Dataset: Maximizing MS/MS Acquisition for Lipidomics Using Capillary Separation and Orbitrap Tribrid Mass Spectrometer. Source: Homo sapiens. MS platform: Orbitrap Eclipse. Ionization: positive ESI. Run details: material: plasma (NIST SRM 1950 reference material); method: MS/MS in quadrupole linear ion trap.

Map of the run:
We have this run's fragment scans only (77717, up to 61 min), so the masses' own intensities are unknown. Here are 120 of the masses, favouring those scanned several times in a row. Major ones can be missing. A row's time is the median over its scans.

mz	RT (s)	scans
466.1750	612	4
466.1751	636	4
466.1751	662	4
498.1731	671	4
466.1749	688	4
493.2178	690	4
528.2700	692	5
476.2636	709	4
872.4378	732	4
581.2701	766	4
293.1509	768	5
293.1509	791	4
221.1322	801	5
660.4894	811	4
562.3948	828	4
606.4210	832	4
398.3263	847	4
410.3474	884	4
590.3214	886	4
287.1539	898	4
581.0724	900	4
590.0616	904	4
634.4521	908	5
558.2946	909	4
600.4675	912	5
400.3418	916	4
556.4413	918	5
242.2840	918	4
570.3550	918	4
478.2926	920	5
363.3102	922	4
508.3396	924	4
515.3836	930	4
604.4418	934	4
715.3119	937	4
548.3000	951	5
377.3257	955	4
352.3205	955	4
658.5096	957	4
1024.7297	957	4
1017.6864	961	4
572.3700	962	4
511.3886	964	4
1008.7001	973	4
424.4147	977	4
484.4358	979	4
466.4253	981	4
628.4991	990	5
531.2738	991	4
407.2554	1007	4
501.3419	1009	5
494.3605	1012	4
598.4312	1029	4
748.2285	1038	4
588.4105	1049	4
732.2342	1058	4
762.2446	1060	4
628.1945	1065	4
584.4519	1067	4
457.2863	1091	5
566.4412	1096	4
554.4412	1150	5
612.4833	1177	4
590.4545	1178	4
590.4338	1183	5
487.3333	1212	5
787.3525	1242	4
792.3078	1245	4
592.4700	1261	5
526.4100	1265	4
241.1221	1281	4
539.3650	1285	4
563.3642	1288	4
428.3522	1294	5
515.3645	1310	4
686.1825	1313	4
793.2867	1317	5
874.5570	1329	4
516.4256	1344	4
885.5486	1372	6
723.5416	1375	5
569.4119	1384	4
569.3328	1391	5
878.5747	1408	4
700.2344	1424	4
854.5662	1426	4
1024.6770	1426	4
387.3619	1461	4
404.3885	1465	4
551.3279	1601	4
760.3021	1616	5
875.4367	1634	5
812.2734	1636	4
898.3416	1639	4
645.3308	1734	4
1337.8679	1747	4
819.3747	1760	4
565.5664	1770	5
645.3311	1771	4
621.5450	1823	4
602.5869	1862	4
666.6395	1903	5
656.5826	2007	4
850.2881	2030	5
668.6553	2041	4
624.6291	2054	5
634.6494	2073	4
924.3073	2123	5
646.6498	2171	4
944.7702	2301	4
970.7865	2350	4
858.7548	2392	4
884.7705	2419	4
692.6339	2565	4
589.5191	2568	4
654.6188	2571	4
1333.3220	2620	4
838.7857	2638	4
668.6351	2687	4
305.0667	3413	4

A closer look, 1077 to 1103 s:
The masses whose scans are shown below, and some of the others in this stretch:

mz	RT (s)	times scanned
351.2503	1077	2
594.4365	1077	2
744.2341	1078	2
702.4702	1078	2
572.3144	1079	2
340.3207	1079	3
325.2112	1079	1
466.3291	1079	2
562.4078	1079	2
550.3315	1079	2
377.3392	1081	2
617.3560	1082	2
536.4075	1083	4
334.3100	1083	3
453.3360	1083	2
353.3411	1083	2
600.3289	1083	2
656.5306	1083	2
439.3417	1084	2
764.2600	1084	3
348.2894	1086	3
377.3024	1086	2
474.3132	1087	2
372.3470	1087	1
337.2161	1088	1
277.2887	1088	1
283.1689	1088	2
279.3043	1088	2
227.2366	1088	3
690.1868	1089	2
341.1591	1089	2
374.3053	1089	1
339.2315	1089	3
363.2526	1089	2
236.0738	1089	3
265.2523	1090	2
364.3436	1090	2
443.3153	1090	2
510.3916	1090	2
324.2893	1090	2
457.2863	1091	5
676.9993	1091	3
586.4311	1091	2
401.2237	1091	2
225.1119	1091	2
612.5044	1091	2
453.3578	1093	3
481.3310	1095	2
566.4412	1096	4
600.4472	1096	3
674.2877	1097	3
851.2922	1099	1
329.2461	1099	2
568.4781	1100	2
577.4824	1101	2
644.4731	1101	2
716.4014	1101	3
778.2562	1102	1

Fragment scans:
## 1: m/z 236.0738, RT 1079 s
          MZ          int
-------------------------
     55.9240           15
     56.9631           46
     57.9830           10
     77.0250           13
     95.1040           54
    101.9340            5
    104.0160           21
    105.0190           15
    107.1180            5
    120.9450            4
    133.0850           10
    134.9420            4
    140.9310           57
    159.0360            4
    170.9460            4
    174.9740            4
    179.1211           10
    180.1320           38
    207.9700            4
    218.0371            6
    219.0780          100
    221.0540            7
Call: Ion formula probably C12H14NO2S+. This scan alone may not settle the call. Some main peaks are unassigned, so the spectrum may be mixed.

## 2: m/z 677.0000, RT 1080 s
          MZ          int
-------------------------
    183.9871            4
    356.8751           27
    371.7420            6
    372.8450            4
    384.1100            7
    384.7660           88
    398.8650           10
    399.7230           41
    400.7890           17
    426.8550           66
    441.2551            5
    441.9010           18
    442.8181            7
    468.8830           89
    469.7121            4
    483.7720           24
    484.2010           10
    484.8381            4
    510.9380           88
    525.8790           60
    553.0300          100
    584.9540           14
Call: Likely inorganic or metal-containing ion. (p = 0.65)

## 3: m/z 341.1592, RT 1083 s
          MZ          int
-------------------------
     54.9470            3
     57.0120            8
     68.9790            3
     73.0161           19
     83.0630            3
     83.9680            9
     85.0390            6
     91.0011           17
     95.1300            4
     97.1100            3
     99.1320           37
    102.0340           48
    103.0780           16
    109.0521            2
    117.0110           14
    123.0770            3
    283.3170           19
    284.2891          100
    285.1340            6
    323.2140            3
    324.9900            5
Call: No confident formula. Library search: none.

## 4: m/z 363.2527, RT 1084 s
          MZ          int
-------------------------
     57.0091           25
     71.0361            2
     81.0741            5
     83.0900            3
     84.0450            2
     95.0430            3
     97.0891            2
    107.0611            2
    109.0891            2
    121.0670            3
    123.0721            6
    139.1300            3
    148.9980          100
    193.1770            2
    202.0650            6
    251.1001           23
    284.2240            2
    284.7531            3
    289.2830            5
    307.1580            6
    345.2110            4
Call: Ion formula C22H35O4+; adduct and structure open. This scan alone may not settle the call. Some main peaks are unassigned, so the spectrum may be mixed.

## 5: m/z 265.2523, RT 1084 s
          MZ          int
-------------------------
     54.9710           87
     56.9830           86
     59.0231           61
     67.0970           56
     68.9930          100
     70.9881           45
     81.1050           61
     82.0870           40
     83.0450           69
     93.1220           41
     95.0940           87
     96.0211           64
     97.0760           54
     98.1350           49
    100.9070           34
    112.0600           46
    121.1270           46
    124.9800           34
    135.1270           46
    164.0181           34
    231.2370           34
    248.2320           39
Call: Ion formula probably C18H33O+. Possibly formed in the source. Some main peaks are unassigned, so the spectrum may be mixed.

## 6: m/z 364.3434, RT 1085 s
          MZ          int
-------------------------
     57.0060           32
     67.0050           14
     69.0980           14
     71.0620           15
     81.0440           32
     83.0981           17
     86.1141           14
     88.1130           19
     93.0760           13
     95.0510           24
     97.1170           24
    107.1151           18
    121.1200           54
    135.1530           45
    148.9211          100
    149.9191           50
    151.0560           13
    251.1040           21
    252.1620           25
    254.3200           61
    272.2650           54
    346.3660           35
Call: No confident formula. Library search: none.

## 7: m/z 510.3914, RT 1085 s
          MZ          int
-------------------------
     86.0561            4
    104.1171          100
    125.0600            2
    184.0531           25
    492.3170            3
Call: Ion formula probably C26H57NO6P+. This scan alone may not settle the call.

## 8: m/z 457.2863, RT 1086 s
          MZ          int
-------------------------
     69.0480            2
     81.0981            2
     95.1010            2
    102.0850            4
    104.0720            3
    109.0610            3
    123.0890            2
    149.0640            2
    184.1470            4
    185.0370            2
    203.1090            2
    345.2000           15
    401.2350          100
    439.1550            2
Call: Ion formula probably C28H42O3P+. This scan alone may not settle the call. Some main peaks are unassigned, so the spectrum may be mixed.

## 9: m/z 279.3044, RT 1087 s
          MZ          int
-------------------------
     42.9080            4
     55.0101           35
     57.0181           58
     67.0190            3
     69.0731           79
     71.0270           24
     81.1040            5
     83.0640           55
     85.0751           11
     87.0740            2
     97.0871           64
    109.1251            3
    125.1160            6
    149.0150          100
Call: Ion formula C20H39+; adduct and structure open. This scan alone may not settle the call. Some main peaks are unassigned, so the spectrum may be mixed.

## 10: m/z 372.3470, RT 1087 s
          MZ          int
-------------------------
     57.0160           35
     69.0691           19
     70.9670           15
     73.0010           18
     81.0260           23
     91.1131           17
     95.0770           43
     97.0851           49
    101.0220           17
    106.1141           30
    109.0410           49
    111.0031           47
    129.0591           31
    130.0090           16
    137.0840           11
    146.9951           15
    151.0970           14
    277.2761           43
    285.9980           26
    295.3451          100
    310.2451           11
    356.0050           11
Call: Assigned ions: 101.0220 C4H5O3+, 69.0691 C5H9+. Ion formula probably C22H46NO3+. Some main peaks are unassigned, so the spectrum may be mixed.

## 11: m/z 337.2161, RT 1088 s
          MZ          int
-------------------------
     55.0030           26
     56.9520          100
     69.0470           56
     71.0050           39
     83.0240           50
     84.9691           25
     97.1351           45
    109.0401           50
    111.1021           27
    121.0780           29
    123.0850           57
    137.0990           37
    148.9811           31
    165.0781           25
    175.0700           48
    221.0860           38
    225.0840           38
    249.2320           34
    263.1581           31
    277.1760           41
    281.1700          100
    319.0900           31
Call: No confident formula. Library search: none.

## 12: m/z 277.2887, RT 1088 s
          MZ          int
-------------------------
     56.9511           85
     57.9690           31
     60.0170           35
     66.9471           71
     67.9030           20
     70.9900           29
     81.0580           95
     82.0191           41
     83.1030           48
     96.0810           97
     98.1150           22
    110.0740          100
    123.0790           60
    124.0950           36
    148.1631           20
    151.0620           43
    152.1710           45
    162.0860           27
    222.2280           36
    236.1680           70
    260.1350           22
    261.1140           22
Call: Ion formula probably C20H37+. Another ion of the same compound would help confirm this. Some main peaks are unassigned, so the spectrum may be mixed.

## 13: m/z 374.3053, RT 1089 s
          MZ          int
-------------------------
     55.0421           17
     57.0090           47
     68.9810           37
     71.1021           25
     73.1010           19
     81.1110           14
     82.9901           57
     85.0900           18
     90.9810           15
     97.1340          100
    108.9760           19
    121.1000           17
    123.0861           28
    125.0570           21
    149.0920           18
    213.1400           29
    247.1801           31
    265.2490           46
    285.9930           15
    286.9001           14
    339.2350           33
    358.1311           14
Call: No confident formula. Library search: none.

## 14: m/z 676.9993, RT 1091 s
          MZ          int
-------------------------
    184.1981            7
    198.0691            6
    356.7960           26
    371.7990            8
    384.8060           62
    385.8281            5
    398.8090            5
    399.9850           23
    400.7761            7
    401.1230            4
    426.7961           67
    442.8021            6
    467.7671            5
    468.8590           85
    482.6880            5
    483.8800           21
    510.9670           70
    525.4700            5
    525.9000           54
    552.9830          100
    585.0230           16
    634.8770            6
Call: Likely inorganic or metal-containing ion. (p = 0.65)

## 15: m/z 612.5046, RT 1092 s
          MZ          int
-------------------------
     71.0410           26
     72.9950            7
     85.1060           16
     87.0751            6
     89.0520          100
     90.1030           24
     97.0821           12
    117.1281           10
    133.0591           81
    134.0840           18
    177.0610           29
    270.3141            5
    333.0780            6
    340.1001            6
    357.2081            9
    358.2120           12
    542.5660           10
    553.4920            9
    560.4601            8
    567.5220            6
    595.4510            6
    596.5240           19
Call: Ion formula C32H70NO9+; adduct and structure open. This scan alone may not settle the call. Some main peaks are unassigned, so the spectrum may be mixed.

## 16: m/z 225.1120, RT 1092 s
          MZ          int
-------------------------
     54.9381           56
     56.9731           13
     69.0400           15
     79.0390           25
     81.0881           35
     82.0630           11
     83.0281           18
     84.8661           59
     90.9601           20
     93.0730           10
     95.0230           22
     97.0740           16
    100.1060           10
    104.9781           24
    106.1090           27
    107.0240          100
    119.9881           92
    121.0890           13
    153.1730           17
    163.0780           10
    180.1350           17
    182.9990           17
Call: Ion formula C12H17O4+; adduct and structure open. This scan alone may not settle the call. Some main peaks are unassigned, so the spectrum may be mixed.

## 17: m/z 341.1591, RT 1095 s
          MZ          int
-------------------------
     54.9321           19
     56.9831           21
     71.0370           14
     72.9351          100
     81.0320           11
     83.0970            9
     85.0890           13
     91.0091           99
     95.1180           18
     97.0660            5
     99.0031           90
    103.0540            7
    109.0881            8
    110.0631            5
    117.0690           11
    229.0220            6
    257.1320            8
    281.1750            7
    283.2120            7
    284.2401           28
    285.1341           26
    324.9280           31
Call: No confident formula. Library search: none.

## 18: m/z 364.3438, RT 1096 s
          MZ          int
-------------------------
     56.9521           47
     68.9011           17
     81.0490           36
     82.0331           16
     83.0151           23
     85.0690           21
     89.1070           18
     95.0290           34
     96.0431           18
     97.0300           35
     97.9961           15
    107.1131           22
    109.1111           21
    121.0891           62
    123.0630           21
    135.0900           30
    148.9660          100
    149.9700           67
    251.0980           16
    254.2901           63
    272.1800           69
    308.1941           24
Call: No confident formula. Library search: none.

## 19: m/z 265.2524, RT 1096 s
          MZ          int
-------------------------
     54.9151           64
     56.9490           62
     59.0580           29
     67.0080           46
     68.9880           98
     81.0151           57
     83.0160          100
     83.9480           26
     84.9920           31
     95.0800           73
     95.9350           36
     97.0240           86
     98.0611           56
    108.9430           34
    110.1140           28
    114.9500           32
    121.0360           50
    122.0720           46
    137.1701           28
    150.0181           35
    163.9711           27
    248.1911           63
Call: Ion formula probably C18H33O+. Possibly formed in the source. Some main peaks are unassigned, so the spectrum may be mixed.

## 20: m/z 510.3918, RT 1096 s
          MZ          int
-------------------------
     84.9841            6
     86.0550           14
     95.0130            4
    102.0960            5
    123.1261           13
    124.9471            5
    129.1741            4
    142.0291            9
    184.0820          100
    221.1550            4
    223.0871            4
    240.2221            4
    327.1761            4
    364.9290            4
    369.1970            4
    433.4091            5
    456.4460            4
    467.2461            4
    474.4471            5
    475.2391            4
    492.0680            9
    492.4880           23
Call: Ion formula C26H57NO6P+; adduct and structure open. This scan alone may not settle the call.

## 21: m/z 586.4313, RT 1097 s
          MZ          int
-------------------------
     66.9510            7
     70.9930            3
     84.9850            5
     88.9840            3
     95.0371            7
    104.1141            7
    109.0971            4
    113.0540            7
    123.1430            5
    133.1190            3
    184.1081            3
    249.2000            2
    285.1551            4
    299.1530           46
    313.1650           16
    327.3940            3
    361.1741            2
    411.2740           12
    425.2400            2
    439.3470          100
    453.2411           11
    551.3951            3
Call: Ion formula probably C32H60NO8+. This scan alone may not settle the call.

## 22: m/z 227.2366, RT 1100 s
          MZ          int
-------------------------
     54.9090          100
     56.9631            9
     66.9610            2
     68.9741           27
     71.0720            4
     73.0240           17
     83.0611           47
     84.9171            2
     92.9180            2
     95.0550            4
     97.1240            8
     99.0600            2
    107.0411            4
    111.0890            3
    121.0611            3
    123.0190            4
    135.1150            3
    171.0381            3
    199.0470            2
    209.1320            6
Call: Ion formula C15H31O+; adduct and structure open. This scan alone may not settle the call. Some main peaks are unassigned, so the spectrum may be mixed.

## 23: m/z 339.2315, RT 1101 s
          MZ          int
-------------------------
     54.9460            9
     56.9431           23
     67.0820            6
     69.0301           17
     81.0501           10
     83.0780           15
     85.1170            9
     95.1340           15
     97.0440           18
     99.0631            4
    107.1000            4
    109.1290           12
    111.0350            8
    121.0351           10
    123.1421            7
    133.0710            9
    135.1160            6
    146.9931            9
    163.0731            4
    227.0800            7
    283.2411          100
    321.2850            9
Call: Fragments: 283.2411 C21H31+, 135.1160 C10H15+. Ion formula probably C23H31O2+.

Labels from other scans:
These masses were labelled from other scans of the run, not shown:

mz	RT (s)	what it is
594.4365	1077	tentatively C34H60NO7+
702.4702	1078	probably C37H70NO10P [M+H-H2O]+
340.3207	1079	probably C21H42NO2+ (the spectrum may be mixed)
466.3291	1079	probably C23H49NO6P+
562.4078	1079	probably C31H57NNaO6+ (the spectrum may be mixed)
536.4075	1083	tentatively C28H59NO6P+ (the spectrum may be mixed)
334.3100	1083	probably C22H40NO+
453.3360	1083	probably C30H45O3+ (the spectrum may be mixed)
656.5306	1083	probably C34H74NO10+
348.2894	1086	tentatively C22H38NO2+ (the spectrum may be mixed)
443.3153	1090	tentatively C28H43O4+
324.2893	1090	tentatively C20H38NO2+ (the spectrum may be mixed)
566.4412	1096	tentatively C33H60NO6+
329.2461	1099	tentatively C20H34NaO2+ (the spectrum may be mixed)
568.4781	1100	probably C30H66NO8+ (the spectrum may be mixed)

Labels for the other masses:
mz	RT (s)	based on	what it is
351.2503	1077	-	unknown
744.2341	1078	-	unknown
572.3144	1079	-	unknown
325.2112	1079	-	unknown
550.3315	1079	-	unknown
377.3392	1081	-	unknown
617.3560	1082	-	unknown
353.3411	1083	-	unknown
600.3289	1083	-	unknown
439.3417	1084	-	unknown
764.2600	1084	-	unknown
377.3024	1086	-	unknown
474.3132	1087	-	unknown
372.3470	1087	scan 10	tentatively C22H46NO3+ (the spectrum may be mixed)
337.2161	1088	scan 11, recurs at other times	unknown (perhaps background, or a peak's tail)
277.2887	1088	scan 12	tentatively C20H37+ (the spectrum may be mixed)
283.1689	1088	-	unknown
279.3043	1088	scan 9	probably C20H39+ (the spectrum may be mixed)
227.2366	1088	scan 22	probably C15H31O+ (the spectrum may be mixed)
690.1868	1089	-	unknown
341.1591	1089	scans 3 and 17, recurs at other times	unknown (perhaps background, or a peak's tail)
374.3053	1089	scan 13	unknown
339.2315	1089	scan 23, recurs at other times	tentatively C23H31O2+ (perhaps background, or a peak's tail)
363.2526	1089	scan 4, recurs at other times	probably C22H35O4+ (the spectrum may be mixed) (perhaps background, or a peak's tail)
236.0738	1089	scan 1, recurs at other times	tentatively C12H14NO2S+ (the spectrum may be mixed) (perhaps background, or a peak's tail)
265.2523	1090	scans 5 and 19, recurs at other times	tentatively C18H33O+ (the spectrum may be mixed) (perhaps background, or a peak's tail)
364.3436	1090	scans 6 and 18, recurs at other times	unknown (perhaps background, or a peak's tail)
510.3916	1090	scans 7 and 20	tentatively C26H57NO6P+
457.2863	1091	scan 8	tentatively C28H42O3P+ (the spectrum may be mixed)
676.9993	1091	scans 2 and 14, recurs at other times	probably an inorganic or metal-containing ion (perhaps background, or a peak's tail)
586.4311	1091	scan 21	tentatively C32H60NO8+
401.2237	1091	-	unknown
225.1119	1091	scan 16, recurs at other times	probably C12H17O4+ (the spectrum may be mixed) (perhaps background, or a peak's tail)
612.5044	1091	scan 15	probably C32H70NO9+ (the spectrum may be mixed)
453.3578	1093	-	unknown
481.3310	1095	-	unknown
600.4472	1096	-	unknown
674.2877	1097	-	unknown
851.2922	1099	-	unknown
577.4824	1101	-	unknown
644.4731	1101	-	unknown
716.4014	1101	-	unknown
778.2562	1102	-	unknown